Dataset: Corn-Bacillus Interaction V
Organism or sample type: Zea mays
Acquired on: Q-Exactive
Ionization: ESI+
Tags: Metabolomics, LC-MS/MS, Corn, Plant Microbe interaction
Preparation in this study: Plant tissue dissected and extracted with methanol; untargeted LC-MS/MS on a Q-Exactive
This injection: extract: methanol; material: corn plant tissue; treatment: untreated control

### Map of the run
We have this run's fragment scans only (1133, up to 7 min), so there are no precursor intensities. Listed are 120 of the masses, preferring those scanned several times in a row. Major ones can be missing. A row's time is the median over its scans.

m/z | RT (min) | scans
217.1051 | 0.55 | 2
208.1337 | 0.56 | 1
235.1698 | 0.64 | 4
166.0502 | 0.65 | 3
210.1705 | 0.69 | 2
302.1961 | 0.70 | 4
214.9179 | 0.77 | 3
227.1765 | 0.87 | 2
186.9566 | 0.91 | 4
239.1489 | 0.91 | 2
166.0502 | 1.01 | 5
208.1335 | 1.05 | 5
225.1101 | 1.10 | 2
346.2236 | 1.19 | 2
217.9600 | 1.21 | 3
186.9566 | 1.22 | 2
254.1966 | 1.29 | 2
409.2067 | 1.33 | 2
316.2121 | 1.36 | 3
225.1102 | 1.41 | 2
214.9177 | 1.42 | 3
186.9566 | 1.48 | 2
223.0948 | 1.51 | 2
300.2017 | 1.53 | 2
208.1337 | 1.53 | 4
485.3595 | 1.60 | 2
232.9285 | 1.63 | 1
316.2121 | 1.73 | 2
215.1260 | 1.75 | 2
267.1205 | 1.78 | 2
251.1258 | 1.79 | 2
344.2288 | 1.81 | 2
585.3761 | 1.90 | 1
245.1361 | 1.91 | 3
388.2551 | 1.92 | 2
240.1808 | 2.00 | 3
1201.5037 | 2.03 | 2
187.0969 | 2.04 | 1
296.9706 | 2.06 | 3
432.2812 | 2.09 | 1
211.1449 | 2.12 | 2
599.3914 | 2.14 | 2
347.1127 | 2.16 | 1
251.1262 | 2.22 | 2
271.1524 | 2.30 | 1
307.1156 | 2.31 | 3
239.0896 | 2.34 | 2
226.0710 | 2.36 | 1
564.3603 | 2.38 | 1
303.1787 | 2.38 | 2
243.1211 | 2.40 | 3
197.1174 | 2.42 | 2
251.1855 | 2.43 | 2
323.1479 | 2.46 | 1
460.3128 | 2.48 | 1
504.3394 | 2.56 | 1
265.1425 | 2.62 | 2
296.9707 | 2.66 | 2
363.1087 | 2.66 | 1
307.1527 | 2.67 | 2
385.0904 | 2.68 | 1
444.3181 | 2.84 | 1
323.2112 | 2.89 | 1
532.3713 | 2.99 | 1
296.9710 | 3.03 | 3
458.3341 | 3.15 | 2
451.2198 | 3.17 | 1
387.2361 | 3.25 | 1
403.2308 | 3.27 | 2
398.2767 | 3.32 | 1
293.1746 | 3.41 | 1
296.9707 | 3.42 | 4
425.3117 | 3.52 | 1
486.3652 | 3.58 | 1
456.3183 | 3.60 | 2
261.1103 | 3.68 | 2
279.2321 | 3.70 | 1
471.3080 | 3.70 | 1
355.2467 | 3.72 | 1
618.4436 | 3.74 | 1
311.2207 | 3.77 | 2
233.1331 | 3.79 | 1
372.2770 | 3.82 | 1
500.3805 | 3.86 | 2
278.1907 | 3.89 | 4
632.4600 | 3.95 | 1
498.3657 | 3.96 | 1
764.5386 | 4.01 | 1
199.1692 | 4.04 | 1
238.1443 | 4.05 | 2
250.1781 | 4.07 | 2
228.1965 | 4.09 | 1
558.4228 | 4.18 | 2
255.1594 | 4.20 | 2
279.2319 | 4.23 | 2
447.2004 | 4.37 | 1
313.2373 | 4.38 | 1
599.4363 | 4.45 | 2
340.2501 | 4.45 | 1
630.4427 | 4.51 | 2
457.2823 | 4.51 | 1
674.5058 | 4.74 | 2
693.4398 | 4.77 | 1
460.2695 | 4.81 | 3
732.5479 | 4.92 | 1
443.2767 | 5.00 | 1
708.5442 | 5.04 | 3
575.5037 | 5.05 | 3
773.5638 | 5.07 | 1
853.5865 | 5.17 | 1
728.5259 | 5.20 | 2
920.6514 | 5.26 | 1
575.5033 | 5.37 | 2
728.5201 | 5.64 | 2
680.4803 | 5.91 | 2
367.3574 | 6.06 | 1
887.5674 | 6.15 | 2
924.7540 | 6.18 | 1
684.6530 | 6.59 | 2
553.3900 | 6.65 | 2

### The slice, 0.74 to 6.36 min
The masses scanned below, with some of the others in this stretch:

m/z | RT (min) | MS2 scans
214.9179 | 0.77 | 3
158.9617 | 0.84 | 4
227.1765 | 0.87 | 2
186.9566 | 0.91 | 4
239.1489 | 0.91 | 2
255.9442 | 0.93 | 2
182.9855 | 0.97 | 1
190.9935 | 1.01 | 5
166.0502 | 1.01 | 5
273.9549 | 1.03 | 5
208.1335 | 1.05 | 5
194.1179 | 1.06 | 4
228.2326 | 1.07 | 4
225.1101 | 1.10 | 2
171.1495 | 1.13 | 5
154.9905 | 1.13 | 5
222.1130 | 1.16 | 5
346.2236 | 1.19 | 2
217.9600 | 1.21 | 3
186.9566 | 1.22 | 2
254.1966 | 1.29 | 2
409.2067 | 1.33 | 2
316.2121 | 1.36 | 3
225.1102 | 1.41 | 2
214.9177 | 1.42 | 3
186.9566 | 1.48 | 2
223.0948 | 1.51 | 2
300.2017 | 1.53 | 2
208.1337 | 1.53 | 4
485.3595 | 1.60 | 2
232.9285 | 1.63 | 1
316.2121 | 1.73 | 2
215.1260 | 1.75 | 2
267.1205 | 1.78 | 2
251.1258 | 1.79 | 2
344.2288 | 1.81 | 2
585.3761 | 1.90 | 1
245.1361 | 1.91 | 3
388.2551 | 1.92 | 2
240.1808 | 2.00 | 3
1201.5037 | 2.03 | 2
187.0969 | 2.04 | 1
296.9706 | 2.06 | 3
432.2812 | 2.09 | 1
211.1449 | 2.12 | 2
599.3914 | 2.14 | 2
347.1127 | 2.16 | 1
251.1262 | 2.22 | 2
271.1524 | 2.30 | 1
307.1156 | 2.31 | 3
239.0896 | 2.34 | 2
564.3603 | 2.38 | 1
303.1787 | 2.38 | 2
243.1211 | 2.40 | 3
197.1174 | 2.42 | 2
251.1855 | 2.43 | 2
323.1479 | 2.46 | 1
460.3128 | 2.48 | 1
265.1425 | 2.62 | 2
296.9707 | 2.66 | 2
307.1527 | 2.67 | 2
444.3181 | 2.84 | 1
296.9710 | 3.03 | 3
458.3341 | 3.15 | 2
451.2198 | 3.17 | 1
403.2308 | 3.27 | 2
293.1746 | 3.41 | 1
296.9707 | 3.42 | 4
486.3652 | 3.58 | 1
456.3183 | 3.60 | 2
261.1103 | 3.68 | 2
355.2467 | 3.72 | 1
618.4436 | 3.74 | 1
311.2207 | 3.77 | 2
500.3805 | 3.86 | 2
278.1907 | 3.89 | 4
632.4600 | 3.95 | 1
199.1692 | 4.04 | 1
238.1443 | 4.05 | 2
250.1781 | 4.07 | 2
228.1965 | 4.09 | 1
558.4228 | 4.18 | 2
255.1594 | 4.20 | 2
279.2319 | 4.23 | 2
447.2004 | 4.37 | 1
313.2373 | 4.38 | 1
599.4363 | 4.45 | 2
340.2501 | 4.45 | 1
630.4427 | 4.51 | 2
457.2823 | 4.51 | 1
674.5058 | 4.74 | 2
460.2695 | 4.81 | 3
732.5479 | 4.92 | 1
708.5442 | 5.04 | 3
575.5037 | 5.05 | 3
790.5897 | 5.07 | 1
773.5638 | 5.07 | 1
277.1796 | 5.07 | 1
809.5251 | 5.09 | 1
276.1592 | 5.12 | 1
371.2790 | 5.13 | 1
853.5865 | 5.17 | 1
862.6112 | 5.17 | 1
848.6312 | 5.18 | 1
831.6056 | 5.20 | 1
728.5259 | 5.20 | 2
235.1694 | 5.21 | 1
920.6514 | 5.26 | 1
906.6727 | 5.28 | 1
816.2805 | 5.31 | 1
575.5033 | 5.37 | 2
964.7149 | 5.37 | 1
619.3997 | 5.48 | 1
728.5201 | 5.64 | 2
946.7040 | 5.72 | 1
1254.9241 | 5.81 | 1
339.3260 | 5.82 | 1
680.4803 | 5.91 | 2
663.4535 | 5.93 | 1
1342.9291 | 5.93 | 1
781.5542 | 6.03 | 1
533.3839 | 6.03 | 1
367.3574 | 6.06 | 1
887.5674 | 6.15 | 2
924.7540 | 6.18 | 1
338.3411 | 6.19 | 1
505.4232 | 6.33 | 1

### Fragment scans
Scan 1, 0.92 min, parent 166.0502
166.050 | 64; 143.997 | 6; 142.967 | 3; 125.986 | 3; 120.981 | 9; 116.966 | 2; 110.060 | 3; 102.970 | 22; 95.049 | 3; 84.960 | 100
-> Reads as calcium adduct ion (CaC2H12N3O3+). Confidence 0.59.

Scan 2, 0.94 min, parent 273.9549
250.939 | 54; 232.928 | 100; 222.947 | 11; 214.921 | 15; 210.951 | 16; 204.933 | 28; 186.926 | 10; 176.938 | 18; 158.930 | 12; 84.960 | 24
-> Reads as inorganic or metal-containing ion. Confidence 0.80.

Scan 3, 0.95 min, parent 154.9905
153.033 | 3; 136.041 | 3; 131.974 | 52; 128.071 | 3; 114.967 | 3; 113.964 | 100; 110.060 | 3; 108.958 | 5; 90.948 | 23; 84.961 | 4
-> Reads as inorganic or metal-containing ion. Confidence 0.80.

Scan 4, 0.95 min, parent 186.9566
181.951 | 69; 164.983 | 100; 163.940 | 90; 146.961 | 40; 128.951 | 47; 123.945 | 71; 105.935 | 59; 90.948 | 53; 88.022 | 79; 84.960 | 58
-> Reads as inorganic or metal-containing ion. Confidence 0.80.

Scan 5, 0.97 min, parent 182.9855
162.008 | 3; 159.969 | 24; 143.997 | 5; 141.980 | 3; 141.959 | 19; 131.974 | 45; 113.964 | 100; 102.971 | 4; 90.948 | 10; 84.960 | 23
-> Reads as inorganic or metal-containing ion. Confidence 0.80.

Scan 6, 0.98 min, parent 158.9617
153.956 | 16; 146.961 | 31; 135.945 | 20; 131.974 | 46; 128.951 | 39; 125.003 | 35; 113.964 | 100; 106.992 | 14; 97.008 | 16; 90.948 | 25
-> Reads as salt cluster ion. Confidence 0.80.

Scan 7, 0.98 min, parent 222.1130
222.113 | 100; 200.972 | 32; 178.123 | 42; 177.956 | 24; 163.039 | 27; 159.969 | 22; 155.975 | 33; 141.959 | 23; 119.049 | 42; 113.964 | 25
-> Ion formula C12H16NO3+; adduct and structure open.

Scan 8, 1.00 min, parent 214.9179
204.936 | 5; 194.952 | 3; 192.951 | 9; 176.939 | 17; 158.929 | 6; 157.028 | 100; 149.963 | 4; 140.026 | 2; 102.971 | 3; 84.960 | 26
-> Reads as inorganic or metal-containing ion. Confidence 0.80.

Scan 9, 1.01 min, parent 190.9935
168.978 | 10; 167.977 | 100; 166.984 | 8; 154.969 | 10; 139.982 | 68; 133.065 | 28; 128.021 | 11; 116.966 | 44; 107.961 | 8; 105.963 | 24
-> Reads as inorganic or metal-containing ion. Confidence 0.80.

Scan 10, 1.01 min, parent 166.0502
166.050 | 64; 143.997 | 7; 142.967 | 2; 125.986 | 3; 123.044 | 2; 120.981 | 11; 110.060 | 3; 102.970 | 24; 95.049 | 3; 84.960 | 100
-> Reads as calcium adduct ion (CaC2H12N3O3+). Confidence 0.59.

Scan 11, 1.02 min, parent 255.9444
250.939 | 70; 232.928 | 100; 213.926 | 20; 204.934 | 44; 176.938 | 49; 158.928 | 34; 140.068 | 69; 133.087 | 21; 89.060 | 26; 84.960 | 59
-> Reads as inorganic or metal-containing ion. Confidence 0.80.

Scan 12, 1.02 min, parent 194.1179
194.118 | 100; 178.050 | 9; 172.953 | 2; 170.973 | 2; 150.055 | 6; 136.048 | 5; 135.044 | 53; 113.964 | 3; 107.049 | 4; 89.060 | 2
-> C11H16NO2+; most likely C11H15NO2 as [M+H]+. No structure assigned. Confidence 0.72.
Fragment ions:
m/z 194.118 C11H16NO2+ precursor
m/z 150.055 C8H8NO2+ (C3H8 lost)
m/z 135.044 C8H7O2+ (C3H9N lost)
m/z 107.049 C7H7O+ (C4H9NO lost)

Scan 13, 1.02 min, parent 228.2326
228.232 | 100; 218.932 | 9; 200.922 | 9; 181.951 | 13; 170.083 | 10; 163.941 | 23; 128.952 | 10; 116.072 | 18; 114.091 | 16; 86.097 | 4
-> Reads as inorganic or metal-containing ion. This scan alone may not settle the call. Confidence 0.78.

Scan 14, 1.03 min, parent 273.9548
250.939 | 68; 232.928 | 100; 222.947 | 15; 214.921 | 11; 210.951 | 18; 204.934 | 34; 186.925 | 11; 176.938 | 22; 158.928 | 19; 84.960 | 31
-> Reads as inorganic or metal-containing ion. Confidence 0.80.

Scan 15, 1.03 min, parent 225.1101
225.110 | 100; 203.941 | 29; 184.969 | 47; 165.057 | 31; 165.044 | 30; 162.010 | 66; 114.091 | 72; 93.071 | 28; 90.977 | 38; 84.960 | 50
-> Best ion formula, uncertain: C10H18NaO4+. This scan alone may not settle the call. Much of the strong signal is not assigned to this ion.

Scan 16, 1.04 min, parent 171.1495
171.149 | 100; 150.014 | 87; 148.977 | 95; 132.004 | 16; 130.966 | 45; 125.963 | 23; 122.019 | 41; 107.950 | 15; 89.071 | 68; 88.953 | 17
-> Best ion formula, uncertain: C9H19N2O+. This scan alone may not settle the call. Much of the strong signal is not assigned to this ion.

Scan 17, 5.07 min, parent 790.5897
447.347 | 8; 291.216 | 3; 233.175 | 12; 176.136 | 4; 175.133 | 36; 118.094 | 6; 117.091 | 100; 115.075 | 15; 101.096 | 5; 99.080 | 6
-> [M+NH4]+ of C39H80O14, probably CC(O)COC(C)COC(C)COC(C)COC(C)COC(C)COC(C)COC(C)COC(C)COC(C)COC(C)COC(C)COC(C)CO. Confidence 0.76. Class: Organooxygen compounds.
Fragment ions:
m/z 233.175 C12H25O4+
m/z 175.133 C9H19O3+
m/z 117.091 C6H13O2+
m/z 115.075 C6H11O2+
m/z 101.096 C6H13O+
m/z 99.080 C6H11O+
Chance of each structure for C39H80O14 [M+NH4]+:
CC(O)COC(C)COC(C)COC(C)COC(C)COC(C)COC(C)COC(C)COC(C)COC(C)COC(C)COC(C)COC(C)CO 0.76
none of these 0.24

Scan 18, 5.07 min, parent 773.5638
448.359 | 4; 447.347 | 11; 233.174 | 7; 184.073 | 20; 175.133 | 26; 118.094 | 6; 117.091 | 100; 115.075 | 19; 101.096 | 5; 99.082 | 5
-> Elutes with scan 17, and the two masses fit one molecule, C39H80O14, as [M+NH4]+ there and [M+H]+ here. Tentatively CC(O)COC(C)COC(C)COC(C)COC(C)COC(C)COC(C)COC(C)COC(C)COC(C)COC(C)COC(C)COC(C)CO (C39H80O14, [M+H]+). Confidence 0.64. Class: Organooxygen compounds.
Fragment ions:
m/z 233.174 C12H25O4+
m/z 175.133 C9H19O3+
m/z 117.091 C6H13O2+
m/z 115.075 C6H11O2+
m/z 101.096 C6H13O+
Chance of each structure for C39H80O14 [M+H]+:
CC(O)COC(C)COC(C)COC(C)COC(C)COC(C)COC(C)COC(C)COC(C)COC(C)COC(C)COC(C)COC(C)CO 0.64
none of these 0.36

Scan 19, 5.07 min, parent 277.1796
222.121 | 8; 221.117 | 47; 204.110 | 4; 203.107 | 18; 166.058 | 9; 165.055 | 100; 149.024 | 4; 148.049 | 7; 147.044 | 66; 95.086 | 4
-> Tentatively 3,5-Di-tert-butyl-4-hydroxycinnamic acid, (E)-, CC(C)(C)c1cc(C=CC(=O)O)cc(C(C)(C)C)c1O (C17H24O3, [M+H]+). Confidence 0.69. Class: Cinnamic acids and derivatives.
Fragment ions:
m/z 221.117 C13H17O3+ (C4H8 lost)
m/z 203.107 C13H15O2+ (C4H10O lost)
m/z 165.055 C9H9O3+
m/z 149.024 C8H5O3+
m/z 147.044 C9H7O2+
Chance of each structure for C17H24O3 [M+H]+:
3,5-Di-tert-butyl-4-hydroxycinnamic acid, (E)-, CC(C)(C)c1cc(C=CC(=O)O)cc(C(C)(C)C)c1O 0.69
6,8-ditert-butyl-2-hydroxy-2,3-dihydrochromen-4-one, CC(C)(C)c1cc2c(c(C(C)(C)C)c1)OC(O)CC2=O 0.04
none of these 0.27

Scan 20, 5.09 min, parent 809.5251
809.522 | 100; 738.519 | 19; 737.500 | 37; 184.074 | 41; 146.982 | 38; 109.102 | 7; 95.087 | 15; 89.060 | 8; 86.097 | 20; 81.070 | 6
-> Fragments with one fitting formula: 109.102 C8H13+, 89.060 C4H9O2+, 86.097 C5H12N+, 81.070 C6H9+. Possible markers: 89.060 (polyethylene glycol unit).

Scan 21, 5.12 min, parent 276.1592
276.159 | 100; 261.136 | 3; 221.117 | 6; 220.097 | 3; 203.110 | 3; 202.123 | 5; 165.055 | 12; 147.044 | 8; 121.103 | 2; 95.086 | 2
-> Losses from the precursor: C4H8 to 220.097. Ranked ion formulas (unconfirmed): C16H22NO3+, score 0.71. Top candidate: [M+H]+ of C16H21NO3. Assuming C16H22NO3+: assigned ions: 221.117 C13H17O3+, 220.097 C12H14NO3+, 202.123 C13H16NO+, 165.055 C9H9O3+, 147.044 C9H7O2+, 95.086 C7H11+.

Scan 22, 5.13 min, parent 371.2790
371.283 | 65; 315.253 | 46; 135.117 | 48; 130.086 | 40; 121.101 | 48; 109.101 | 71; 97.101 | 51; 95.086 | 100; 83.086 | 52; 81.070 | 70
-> Fragments with one fitting formula: 135.117 C10H15+, 121.101 C9H13+, 109.101 C8H13+, 97.101 C7H13+, 95.086 C7H11+, 83.086 C6H11+, 81.070 C6H9+.

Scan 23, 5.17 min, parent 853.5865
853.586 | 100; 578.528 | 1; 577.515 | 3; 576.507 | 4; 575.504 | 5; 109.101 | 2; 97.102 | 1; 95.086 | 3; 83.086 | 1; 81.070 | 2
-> Ion formula C42H86NaO15+; adduct and structure open. Confidence 0.91. Class: Organooxygen compounds. This ion alone may not settle the call.
Fragment ions:
m/z 853.586 C42H86NaO15+ precursor
m/z 577.515 C35H70NaO4+
m/z 109.101 C8H13+
m/z 97.102 C7H13+
m/z 95.086 C7H11+
m/z 83.086 C6H11+
m/z 81.070 C6H9+

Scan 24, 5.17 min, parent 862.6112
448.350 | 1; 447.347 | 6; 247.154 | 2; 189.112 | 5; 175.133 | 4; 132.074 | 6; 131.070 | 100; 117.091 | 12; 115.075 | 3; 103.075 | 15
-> Best ion formula, uncertain: C42H88NO16+. Confidence 0.57.
Fragment ions:
m/z 447.347 C28H47O4+
m/z 189.112 C9H17O4+
m/z 131.070 C6H11O3+
m/z 117.091 C6H13O2+
m/z 103.075 C5H11O2+
Chance of each structure for C42H84O16 [M+NH4]+:
CC(O)COC(C)COC(C)COC(C)COC(C)COC(C)COC(C)COC(C)COC(C)COC(C)COC(C)COC(C)COC(C)COC(C)C(=O)O (in silico) 0.08
CC(O)COC(C)COC(C)COC(C)COC(C)COC(C)COC(C)COC(C)COC(C)COC(C)COC(C)COC(C)COC(C)COCCC(=O)O 0.05
none of these 0.87

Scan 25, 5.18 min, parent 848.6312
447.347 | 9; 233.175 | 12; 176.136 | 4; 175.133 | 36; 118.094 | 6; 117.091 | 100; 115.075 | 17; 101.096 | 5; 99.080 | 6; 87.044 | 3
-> [M+NH4]+ of C42H86O15, probably CC(O)COC(C)COC(C)COC(C)COC(C)COC(C)COC(C)COC(C)COC(C)COC(C)COC(C)COC(C)COC(C)COC(C)CO. Confidence 0.78. Class: Organooxygen compounds.
Fragment ions:
m/z 447.347 C28H47O4+
m/z 233.175 C12H25O4+
m/z 175.133 C9H19O3+
m/z 117.091 C6H13O2+
m/z 115.075 C6H11O2+
m/z 101.096 C6H13O+
m/z 99.080 C6H11O+
Chance of each structure for C42H86O15 [M+NH4]+:
CC(O)COC(C)COC(C)COC(C)COC(C)COC(C)COC(C)COC(C)COC(C)COC(C)COC(C)COC(C)COC(C)COC(C)CO 0.78
none of these 0.22

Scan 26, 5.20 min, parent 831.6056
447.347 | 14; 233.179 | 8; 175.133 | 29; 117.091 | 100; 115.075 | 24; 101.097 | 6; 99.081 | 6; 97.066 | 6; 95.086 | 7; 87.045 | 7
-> Appears at about the same time as scan 25, and the two masses fit one molecule, C42H86O15, as [M+NH4]+ there and [M+H]+ here. [M+H]+ of C42H86O15, probably CC(O)COC(C)COC(C)COC(C)COC(C)COC(C)COC(C)COC(C)COC(C)COC(C)COC(C)COC(C)COC(C)COC(C)CO. Confidence 0.71. Class: Organooxygen compounds.
Fragment ions:
m/z 447.347 C28H47O4+
m/z 175.133 C9H19O3+
m/z 117.091 C6H13O2+
m/z 115.075 C6H11O2+
m/z 99.081 C6H11O+
m/z 97.066 C6H9O+
m/z 95.086 C7H11+
m/z 87.045 C4H7O2+
Chance of each structure for C42H86O15 [M+H]+:
CC(O)COC(C)COC(C)COC(C)COC(C)COC(C)COC(C)COC(C)COC(C)COC(C)COC(C)COC(C)COC(C)COC(C)CO 0.71
OCCCOCCCOCCCOCCCOCCCOCCCOCCCOCCCOCCCOCCCOCCCOCCCOCCCOCCCO 0.03
none of these 0.26

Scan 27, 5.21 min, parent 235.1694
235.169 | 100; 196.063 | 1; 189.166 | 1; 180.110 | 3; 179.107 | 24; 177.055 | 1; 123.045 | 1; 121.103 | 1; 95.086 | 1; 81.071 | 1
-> C15H23O2+; most likely C15H22O2 as [M+H]+. No structure assigned. This scan alone may not settle the call. Confidence 0.83.
Fragment ions:
m/z 235.169 C15H23O2+ precursor
m/z 179.107 C11H15O2+ (C4H8 lost)
m/z 95.086 C7H11+

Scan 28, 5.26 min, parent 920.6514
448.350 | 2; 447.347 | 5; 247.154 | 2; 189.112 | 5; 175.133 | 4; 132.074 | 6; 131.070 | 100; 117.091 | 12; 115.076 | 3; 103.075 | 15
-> Best ion formula, uncertain: C45H94NO17+. Confidence 0.66.
Fragment ions:
m/z 447.347 C28H47O4+
m/z 189.112 C9H17O4+
m/z 175.133 C9H19O3+
m/z 131.070 C6H11O3+
m/z 117.091 C6H13O2+
m/z 103.075 C5H11O2+
Chance of each structure for C45H90O17 [M+NH4]+:
CC(O)COC(C)COC(C)COC(C)COC(C)COC(C)COC(C)COC(C)COC(C)COC(C)COC(C)COC(C)COC(C)COC(C)COC(C)C(=O)O (in silico) 0.12
CC(O)COC(C)COC(C)COC(C)COC(C)COC(C)COC(C)COC(C)COC(C)COC(C)COC(C)COC(C)COC(C)COC(C)COCCC(=O)O 0.05
none of these 0.83

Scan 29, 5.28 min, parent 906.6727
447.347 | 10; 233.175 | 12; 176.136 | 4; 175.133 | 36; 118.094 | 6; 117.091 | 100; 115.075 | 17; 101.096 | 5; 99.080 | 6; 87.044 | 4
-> [M+NH4]+ of C45H92O16, probably CC(O)COC(C)COC(C)COC(C)COC(C)COC(C)COC(C)COC(C)COC(C)COC(C)COC(C)COC(C)COC(C)COC(C)COC(C)CO. Confidence 0.77. Class: Organooxygen compounds.
Fragment ions:
m/z 447.347 C28H47O4+
m/z 233.175 C12H25O4+
m/z 175.133 C9H19O3+
m/z 117.091 C6H13O2+
m/z 115.075 C6H11O2+
m/z 101.096 C6H13O+
m/z 99.080 C6H11O+
Chance of each structure for C45H92O16 [M+NH4]+:
CC(O)COC(C)COC(C)COC(C)COC(C)COC(C)COC(C)COC(C)COC(C)COC(C)COC(C)COC(C)COC(C)COC(C)COC(C)CO 0.77
none of these 0.23

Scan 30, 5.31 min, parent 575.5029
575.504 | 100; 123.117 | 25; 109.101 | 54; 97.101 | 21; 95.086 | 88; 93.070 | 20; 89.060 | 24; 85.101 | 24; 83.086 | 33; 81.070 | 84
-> C37H67O4+; most likely C37H68O5 as [M+H-H2O]+. No structure assigned. Confidence 0.91.
Fragment ions:
m/z 575.504 C37H67O4+ precursor
m/z 123.117 C9H15+
m/z 109.101 C8H13+
m/z 97.101 C7H13+
m/z 95.086 C7H11+
m/z 93.070 C7H9+
m/z 85.101 C6H13+
m/z 83.086 C6H11+
m/z 81.070 C6H9+

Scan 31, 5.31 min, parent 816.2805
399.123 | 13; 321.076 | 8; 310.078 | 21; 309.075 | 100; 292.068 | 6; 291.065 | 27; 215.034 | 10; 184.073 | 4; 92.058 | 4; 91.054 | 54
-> Best ion formula, uncertain: C50H42NO10+. Confidence 0.67.
Fragment ions:
m/z 399.123 C25H19O5+
m/z 321.076 C19H13O5+
m/z 309.075 C18H13O5+
m/z 291.065 C18H11O4+
m/z 215.034 C12H7O4+
m/z 91.054 C7H7+
Chance of each structure for C50H38O10 [M+NH4]+:
O=C(Cc1ccccc1)Oc1c(OC(=O)Cc2ccccc2)c(-c2ccc(O)cc2)c(OC(=O)Cc2ccccc2)c(OC(=O)Cc2ccccc2)c1-c1ccc(O)cc1 0.45
none of these 0.55

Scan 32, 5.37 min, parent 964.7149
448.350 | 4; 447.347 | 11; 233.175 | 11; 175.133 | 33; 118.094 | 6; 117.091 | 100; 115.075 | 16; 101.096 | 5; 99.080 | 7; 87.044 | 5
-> [M+NH4]+ of C48H98O17, probably CC(O)COC(C)COC(C)COC(C)COC(C)COC(C)COC(C)COC(C)COC(C)COC(C)COC(C)COC(C)COC(C)COC(C)COC(C)COC(C)CO. Confidence 0.75. Class: Organooxygen compounds.
Fragment ions:
m/z 447.347 C28H47O4+
m/z 233.175 C12H25O4+
m/z 175.133 C9H19O3+
m/z 117.091 C6H13O2+
m/z 115.075 C6H11O2+
m/z 101.096 C6H13O+
m/z 99.080 C6H11O+
m/z 87.044 C4H7O2+
Chance of each structure for C48H98O17 [M+NH4]+:
CC(O)COC(C)COC(C)COC(C)COC(C)COC(C)COC(C)COC(C)COC(C)COC(C)COC(C)COC(C)COC(C)COC(C)COC(C)COC(C)CO 0.75
none of these 0.25

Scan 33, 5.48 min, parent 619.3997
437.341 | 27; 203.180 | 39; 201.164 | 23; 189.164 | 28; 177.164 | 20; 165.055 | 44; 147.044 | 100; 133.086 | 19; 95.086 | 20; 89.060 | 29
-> [M+H]+ of C39H54O6; a weak lead is 3-O-cis-Coumaroylmaslinic acid, CC1(C)CCC2(C(=O)O)CCC3(C)C(=CCC4C5(C)CC(O)C(OC(=O)C=Cc6ccc(O)cc6)C(C)(C)C5CCC43C)C2C1 or something close to it. Confidence 0.52. Class: Prenol lipids.
Fragment ions:
m/z 437.341 C30H45O2+
m/z 203.180 C15H23+
m/z 201.164 C15H21+
m/z 189.164 C14H21+
m/z 177.164 C13H21+
m/z 165.055 C9H9O3+
m/z 147.044 C9H7O2+
m/z 95.086 C7H11+
Chance of each structure for C39H54O6 [M+H]+:
3-O-cis-Coumaroylmaslinic acid, CC1(C)CCC2(C(=O)O)CCC3(C)C(=CCC4C5(C)CC(O)C(OC(=O)C=Cc6ccc(O)cc6)C(C)(C)C5CCC43C)C2C1 0.17
CC1CCC2(C(=O)O)CCC3(C)C(=CCC4C5(C)CC(O)C(OC(=O)C=Cc6ccc(O)cc6)C(C)(C)C5CCC43C)C2C1C 0.09
none of these 0.74

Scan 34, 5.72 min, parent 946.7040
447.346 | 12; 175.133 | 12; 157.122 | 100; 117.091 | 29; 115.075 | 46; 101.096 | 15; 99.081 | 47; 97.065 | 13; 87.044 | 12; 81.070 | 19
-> Best ion formula, uncertain: C48H100NO16+. Confidence 0.57.
Fragment ions:
m/z 447.346 C28H47O4+
m/z 175.133 C9H19O3+
m/z 157.122 C9H17O2+
m/z 117.091 C6H13O2+
m/z 115.075 C6H11O2+
m/z 101.096 C6H13O+
m/z 99.081 C6H11O+
m/z 97.065 C6H9O+
m/z 87.044 C4H7O2+
m/z 81.070 C6H9+
Chance of each structure for C48H96O16 [M+NH4]+:
C=CCOCC(C)OCC(C)OCC(C)OCC(C)OCC(C)OCC(C)OCC(C)OCC(C)OCC(C)OCC(C)OCC(C)OCC(C)OCC(C)OCC(C)OCC(C)O (in silico) 0.10
C=CCOC(C)COC(C)COC(C)COC(C)COC(C)COC(C)COC(C)COC(C)COC(C)COC(C)COC(C)COC(C)COC(C)COC(C)COC(C)CO (in silico) 0.04
none of these 0.86

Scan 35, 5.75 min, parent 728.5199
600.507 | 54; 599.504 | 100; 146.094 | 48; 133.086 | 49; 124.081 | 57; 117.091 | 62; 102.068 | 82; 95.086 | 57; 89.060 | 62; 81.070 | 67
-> Best ion formula, uncertain: C40H75NO8P+. This scan alone may not settle the call. Confidence 0.67.
Fragment ions:
m/z 599.504 C39H67O4+
m/z 117.091 C6H13O2+
m/z 95.086 C7H11+
m/z 81.070 C6H9+

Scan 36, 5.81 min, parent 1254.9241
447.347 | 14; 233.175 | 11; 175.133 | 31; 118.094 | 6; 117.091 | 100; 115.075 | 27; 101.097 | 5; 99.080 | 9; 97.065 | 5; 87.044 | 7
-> [M+NH4]+ of C63H128O22, probably CC(O)COC(C)COC(C)COC(C)COC(C)COC(C)COC(C)COC(C)COC(C)COC(C)COC(C)COC(C)COC(C)COC(C)COC(C)COC(C)COC(C)COC(C)COC(C)COC(C)COC(C)CO. Confidence 0.76.
Fragment ions:
m/z 447.347 C28H47O4+
m/z 233.175 C12H25O4+
m/z 175.133 C9H19O3+
m/z 117.091 C6H13O2+
m/z 115.075 C6H11O2+
m/z 99.080 C6H11O+
m/z 97.065 C6H9O+
m/z 87.044 C4H7O2+
Chance of each structure for C63H128O22 [M+NH4]+:
CC(O)COC(C)COC(C)COC(C)COC(C)COC(C)COC(C)COC(C)COC(C)COC(C)COC(C)COC(C)COC(C)COC(C)COC(C)COC(C)COC(C)COC(C)COC(C)COC(C)COC(C)CO 0.76
none of these 0.24

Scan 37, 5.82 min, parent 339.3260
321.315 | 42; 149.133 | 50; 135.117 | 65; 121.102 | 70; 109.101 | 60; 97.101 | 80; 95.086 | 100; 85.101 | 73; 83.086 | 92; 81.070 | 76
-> A weak lead: FA 18:1 ester of butanol, C22H42O2, [M+H]+. Confidence 0.64.
Fragment ions:
m/z 321.315 C22H41O+ (H2O lost)
m/z 149.133 C11H17+
m/z 135.117 C10H15+
m/z 109.101 C8H13+
m/z 97.101 C7H13+
m/z 95.086 C7H11+
m/z 85.101 C6H13+
m/z 83.086 C6H11+
m/z 81.070 C6H9+

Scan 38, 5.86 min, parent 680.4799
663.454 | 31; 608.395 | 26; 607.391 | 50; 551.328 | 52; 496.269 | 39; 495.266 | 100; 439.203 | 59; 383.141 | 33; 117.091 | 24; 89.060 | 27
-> [M+NH4]+ of C42H63O4P, probably Tris(2,4-di-tert-butylphenyl)phosphate, CC(C)(C)c1ccc(OP(=O)(Oc2ccc(C(C)(C)C)cc2C(C)(C)C)Oc2ccc(C(C)(C)C)cc2C(C)(C)C)c(C(C)(C)C)c1. Confidence 0.81. Class: Organic phosphoric acids and derivatives.
Fragment ions:
m/z 663.454 C42H64O4P+ (NH3 lost)
m/z 607.391 C38H56O4P+ (C4H11N lost)
m/z 551.328 C34H48O4P+
m/z 495.266 C30H40O4P+
m/z 439.203 C26H32O4P+
m/z 383.141 C22H24O4P+
Chance of each structure for C42H63O4P [M+NH4]+:
Tris(2,4-di-tert-butylphenyl)phosphate, CC(C)(C)c1ccc(OP(=O)(Oc2ccc(C(C)(C)C)cc2C(C)(C)C)Oc2ccc(C(C)(C)C)cc2C(C)(C)C)c(C(C)(C)C)c1 0.81
none of these 0.19

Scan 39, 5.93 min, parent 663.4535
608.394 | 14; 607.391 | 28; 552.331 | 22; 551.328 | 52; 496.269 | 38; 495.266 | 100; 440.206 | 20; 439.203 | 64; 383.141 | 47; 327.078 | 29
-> Elutes with scan 38, and together they fit one molecule, C42H63O4P, as [M+NH4]+ there and [M+H]+ here. [M+H]+ of Tris(2,4-di-tert-butylphenyl)phosphate (C42H63O4P); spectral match. CC(C)(C)c1ccc(OP(=O)(Oc2ccc(C(C)(C)C)cc2C(C)(C)C)Oc2ccc(C(C)(C)C)cc2C(C)(C)C)c(C(C)(C)C)c1 Isomers are not excluded. Belongs to Organic acids and derivatives / Organic phosphoric acids and derivatives.
Fragment ions:
m/z 607.391 C38H56O4P+ (C4H8 lost)
m/z 551.328 C34H48O4P+
m/z 495.266 C30H40O4P+
m/z 439.203 C26H32O4P+
m/z 383.141 C22H24O4P+
m/z 327.078 C18H16O4P+

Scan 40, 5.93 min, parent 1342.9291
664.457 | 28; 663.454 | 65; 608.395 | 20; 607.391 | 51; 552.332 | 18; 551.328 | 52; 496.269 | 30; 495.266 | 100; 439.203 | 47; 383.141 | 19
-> Comes out with scan 38, and together they fit one molecule, C42H63O4P, as [M+NH4]+ there and [2M+NH4]+ here. That would make the ion C84H130NO8P2+.

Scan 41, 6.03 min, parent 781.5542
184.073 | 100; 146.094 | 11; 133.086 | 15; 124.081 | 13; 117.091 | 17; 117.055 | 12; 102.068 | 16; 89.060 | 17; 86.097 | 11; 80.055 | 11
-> Fragments with one fitting formula: 117.055 C5H9O3+, 89.060 C4H9O2+, 86.097 C5H12N+. Possible markers: 89.060 (polyethylene glycol unit).

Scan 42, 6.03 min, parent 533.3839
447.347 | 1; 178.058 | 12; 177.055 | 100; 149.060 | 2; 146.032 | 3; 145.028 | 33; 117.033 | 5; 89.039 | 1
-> [M+H]+ of C32H52O6; probably COc1cc(C=CC(=O)OCCCCCCCCCCCCCCCCCCCCCC(=O)O)ccc1O or a near isomer. Confidence 0.71. Class: Cinnamic acids and derivatives.
Fragment ions:
m/z 177.055 C10H9O3+
m/z 145.028 C9H5O2+
m/z 117.033 C8H5O+

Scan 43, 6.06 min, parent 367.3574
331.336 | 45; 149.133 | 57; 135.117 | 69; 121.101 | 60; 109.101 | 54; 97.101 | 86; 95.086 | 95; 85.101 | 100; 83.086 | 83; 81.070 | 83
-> A weak lead: FA 24:1, C24H46O2, [M+H]+. Confidence 0.54.
Fragment ions:
m/z 331.336 C24H43+ (2 H2O lost)
m/z 149.133 C11H17+
m/z 135.117 C10H15+
m/z 121.101 C9H13+
m/z 109.101 C8H13+
m/z 97.101 C7H13+
m/z 95.086 C7H11+
m/z 85.101 C6H13+
m/z 83.086 C6H11+
m/z 81.070 C6H9+

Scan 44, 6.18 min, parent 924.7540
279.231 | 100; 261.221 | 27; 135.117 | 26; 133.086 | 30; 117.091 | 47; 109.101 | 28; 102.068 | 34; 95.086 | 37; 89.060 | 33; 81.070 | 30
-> Best ion formula, uncertain: C54H102NO10+. This scan alone may not settle the call. Confidence 0.74.
Fragment ions:
m/z 279.231 C18H31O2+
m/z 261.221 C18H29O+
m/z 135.117 C10H15+
m/z 117.091 C6H13O2+
m/z 109.101 C8H13+
m/z 95.086 C7H11+
m/z 81.070 C6H9+

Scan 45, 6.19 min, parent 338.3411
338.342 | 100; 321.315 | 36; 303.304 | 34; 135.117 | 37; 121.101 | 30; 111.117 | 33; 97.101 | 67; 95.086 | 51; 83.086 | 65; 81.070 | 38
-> C22H44NO+; most likely C22H43NO as [M+H]+. No structure assigned. Confidence 0.98. Class: Fatty Acyls.
Fragment ions:
m/z 338.342 C22H44NO+ precursor
m/z 321.315 C22H41O+ (NH3 lost)
m/z 303.304 C22H39+ (H2O + NH3 lost)
m/z 135.117 C10H15+
m/z 121.101 C9H13+
m/z 111.117 C8H15+
m/z 97.101 C7H13+
m/z 95.086 C7H11+
m/z 83.086 C6H11+
m/z 81.070 C6H9+

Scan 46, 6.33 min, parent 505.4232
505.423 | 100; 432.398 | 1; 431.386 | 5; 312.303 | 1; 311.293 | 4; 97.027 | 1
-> C30H58NaO4+; most likely C30H58O4 as [M+Na]+. No structure assigned. This ion alone may not settle the call. Confidence 0.73.
Fragment ions:
m/z 505.423 C30H58NaO4+ precursor
m/z 432.398 C29H52O2+•
m/z 431.386 C27H52NaO2+ (C3H6O2 lost)
m/z 311.293 C20H39O2+

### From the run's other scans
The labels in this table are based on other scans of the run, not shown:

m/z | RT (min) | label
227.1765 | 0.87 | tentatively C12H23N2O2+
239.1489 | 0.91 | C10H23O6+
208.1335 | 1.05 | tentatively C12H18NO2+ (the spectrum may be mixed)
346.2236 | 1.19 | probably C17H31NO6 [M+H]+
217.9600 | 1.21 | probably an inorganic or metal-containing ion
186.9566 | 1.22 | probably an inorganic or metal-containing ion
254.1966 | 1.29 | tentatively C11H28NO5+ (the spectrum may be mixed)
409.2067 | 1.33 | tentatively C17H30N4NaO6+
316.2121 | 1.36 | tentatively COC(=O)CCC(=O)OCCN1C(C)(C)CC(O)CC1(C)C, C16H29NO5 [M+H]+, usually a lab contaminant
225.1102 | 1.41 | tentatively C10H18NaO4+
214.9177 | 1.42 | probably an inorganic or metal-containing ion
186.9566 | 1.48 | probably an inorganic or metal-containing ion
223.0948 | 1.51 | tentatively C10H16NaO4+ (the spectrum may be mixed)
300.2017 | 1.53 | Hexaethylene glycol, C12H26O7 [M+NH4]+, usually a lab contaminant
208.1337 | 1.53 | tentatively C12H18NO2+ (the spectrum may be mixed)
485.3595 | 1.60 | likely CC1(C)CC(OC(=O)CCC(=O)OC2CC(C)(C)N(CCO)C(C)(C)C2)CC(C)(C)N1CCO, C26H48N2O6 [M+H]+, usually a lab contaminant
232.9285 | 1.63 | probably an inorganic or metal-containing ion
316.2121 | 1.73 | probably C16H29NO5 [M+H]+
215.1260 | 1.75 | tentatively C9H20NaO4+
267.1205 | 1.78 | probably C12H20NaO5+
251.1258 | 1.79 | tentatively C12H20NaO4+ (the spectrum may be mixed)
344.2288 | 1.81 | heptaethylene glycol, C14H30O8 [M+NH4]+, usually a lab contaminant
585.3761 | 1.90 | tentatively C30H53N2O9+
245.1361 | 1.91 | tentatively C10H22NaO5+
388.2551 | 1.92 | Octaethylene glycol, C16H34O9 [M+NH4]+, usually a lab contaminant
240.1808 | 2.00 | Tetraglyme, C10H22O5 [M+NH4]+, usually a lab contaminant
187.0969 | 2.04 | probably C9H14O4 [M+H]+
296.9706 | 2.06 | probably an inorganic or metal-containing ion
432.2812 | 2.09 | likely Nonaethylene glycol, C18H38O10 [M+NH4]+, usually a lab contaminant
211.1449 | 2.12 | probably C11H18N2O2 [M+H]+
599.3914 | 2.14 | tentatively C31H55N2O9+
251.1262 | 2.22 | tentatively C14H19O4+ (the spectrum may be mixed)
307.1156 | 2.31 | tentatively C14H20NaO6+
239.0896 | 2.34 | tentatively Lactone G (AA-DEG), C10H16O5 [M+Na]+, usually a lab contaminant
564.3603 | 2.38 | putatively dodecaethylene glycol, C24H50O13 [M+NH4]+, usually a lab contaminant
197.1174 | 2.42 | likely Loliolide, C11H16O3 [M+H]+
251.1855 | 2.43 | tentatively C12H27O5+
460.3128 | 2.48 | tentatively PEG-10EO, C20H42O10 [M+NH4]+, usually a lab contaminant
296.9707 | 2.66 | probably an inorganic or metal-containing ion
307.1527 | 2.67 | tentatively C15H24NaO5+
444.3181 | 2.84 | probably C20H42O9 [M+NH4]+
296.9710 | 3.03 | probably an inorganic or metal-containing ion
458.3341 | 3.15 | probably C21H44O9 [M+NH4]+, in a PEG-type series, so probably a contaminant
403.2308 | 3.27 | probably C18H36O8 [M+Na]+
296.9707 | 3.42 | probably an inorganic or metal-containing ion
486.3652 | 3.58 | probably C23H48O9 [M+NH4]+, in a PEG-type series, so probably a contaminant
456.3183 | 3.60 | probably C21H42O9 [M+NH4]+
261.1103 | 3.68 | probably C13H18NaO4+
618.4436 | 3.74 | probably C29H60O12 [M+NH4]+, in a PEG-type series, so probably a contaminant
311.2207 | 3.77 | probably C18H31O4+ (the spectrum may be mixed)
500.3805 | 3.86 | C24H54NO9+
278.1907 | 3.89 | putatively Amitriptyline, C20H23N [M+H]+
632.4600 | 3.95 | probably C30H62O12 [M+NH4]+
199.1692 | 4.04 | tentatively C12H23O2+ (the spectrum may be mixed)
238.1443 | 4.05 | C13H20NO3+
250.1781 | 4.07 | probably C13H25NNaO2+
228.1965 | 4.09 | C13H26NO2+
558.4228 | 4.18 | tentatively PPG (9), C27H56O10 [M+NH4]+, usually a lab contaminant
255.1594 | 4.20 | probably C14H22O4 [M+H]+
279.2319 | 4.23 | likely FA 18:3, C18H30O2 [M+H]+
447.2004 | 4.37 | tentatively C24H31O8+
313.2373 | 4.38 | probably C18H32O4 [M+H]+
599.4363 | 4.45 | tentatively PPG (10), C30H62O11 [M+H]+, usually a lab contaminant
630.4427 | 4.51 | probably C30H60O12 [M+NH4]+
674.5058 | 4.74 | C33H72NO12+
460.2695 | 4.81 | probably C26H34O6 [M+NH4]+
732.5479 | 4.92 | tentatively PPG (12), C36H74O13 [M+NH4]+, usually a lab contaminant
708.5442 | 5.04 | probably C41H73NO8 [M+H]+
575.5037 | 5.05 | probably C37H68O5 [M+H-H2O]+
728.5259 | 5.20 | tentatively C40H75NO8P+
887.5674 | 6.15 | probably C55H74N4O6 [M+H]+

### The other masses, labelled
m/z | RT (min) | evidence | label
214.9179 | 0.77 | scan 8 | probably an inorganic or metal-containing ion
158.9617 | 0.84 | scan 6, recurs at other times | probably a salt cluster ion (perhaps background, or a peak's tail)
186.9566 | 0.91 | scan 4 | probably an inorganic or metal-containing ion
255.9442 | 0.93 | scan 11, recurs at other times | probably an inorganic or metal-containing ion (perhaps background, or a peak's tail)
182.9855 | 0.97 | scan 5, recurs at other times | probably an inorganic or metal-containing ion (perhaps background, or a peak's tail)
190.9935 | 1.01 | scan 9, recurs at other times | probably an inorganic or metal-containing ion (perhaps background, or a peak's tail)
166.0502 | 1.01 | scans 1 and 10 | probably a calcium adduct ion
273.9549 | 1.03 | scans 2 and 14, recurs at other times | probably an inorganic or metal-containing ion (perhaps background, or a peak's tail)
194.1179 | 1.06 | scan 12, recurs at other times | probably C11H15NO2 [M+H]+ (perhaps background, or a peak's tail)
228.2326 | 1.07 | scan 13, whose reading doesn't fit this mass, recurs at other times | unassigned (perhaps background, or a peak's tail)
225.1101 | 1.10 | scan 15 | tentatively C10H18NaO4+ (the spectrum may be mixed)
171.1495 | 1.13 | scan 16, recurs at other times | tentatively C9H19N2O+ (the spectrum may be mixed) (perhaps background, or a peak's tail)
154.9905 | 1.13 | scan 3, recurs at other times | probably an inorganic or metal-containing ion (perhaps background, or a peak's tail)
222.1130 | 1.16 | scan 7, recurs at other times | probably C12H16NO3+ (perhaps background, or a peak's tail)
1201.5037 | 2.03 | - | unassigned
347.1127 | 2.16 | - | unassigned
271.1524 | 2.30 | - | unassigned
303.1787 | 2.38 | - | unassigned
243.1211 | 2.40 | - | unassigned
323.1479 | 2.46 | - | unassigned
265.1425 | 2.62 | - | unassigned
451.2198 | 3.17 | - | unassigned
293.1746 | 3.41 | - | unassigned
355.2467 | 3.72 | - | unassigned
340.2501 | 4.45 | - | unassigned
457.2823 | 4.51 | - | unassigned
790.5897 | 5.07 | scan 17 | likely CC(O)COC(C)COC(C)COC(C)COC(C)COC(C)COC(C)COC(C)COC(C)COC(C)COC(C)COC(C)COC(C)CO, C39H80O14 [M+NH4]+, usually a lab contaminant
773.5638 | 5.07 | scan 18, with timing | probably [M+H]+ of the molecule that gives 790.5897 (C39H80O14), usually a lab contaminant
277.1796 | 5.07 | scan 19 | tentatively 3,5-Di-tert-butyl-4-hydroxycinnamic acid, (E)-, C17H24O3 [M+H]+, usually a lab contaminant
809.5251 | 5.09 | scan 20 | unassigned
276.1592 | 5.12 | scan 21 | unassigned
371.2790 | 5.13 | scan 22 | unassigned
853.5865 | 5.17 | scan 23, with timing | probably [M+Na]+ of the molecule that gives 831.6056 (C42H86O15), usually a lab contaminant
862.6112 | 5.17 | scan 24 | tentatively C42H88NO16+
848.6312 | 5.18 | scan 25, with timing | probably [M+NH4]+ of the molecule that gives 831.6056 (C42H86O15), usually a lab contaminant
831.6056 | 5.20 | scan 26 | likely CC(O)COC(C)COC(C)COC(C)COC(C)COC(C)COC(C)COC(C)COC(C)COC(C)COC(C)COC(C)COC(C)COC(C)CO, C42H86O15 [M+H]+, usually a lab contaminant
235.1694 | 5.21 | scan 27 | probably C15H22O2 [M+H]+
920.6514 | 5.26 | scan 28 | tentatively C45H94NO17+
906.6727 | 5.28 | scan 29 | likely CC(O)COC(C)COC(C)COC(C)COC(C)COC(C)COC(C)COC(C)COC(C)COC(C)COC(C)COC(C)COC(C)COC(C)COC(C)CO, C45H92O16 [M+NH4]+, usually a lab contaminant
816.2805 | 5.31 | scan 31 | tentatively C50H42NO10+
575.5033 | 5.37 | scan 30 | probably C37H68O5 [M+H-H2O]+
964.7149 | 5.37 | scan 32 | likely CC(O)COC(C)COC(C)COC(C)COC(C)COC(C)COC(C)COC(C)COC(C)COC(C)COC(C)COC(C)COC(C)COC(C)COC(C)COC(C)CO, C48H98O17 [M+NH4]+, usually a lab contaminant
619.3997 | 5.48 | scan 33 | tentatively 3-O-cis-Coumaroylmaslinic acid or an isomer, C39H54O6 [M+H]+
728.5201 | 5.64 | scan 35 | tentatively C40H75NO8P+
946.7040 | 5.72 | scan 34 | tentatively C48H100NO16+
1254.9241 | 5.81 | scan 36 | likely CC(O)COC(C)COC(C)COC(C)COC(C)COC(C)COC(C)COC(C)COC(C)COC(C)COC(C)COC(C)COC(C)COC(C)COC(C)COC(C)COC(C)COC(C)COC(C)COC(C)COC(C)CO, C63H128O22 [M+NH4]+, usually a lab contaminant
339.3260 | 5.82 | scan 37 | tentatively FA 18:1 ester of butanol, C22H42O2 [M+H]+
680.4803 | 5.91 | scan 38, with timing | probably [M+NH4]+ of the molecule that gives 663.4535 (putatively Tris(2,4-di-tert-butylphenyl)phosphate), usually a lab contaminant
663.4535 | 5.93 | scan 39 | putatively Tris(2,4-di-tert-butylphenyl)phosphate, C42H63O4P [M+H]+, usually a lab contaminant
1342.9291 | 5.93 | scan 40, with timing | probably [2M+NH4]+ of the molecule that gives 663.4535 (putatively Tris(2,4-di-tert-butylphenyl)phosphate), usually a lab contaminant
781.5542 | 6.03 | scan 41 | unassigned
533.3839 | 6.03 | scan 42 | likely COc1cc(C=CC(=O)OCCCCCCCCCCCCCCCCCCCCCC(=O)O)ccc1O or an isomer, C32H52O6 [M+H]+
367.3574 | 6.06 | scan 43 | tentatively FA 24:1, C24H46O2 [M+H]+
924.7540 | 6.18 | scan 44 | tentatively C54H102NO10+
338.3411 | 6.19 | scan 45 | probably C22H43NO [M+H]+
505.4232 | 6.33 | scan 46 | probably C30H58O4 [M+Na]+

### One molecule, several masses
- At 5.07 min, 2 masses probably come from one molecule, likely CC(O)COC(C)COC(C)COC(C)COC(C)COC(C)COC(C)COC(C)COC(C)COC(C)COC(C)COC(C)COC(C)CO (C39H80O14), usually a lab contaminant: 790.5897 [M+NH4]+ and 773.5638 [M+H]+.
- At 5.20 min, 3 masses probably come from one molecule, likely CC(O)COC(C)COC(C)COC(C)COC(C)COC(C)COC(C)COC(C)COC(C)COC(C)COC(C)COC(C)COC(C)COC(C)CO (C42H86O15), usually a lab contaminant: 831.6056 [M+H]+, 853.5865 [M+Na]+ and 848.6312 [M+NH4]+.
- At 5.93 min, 3 masses probably come from one molecule, putatively Tris(2,4-di-tert-butylphenyl)phosphate (C42H63O4P), usually a lab contaminant: 663.4535 [M+H]+, 680.4803 [M+NH4]+ and 1342.9291 [2M+NH4]+.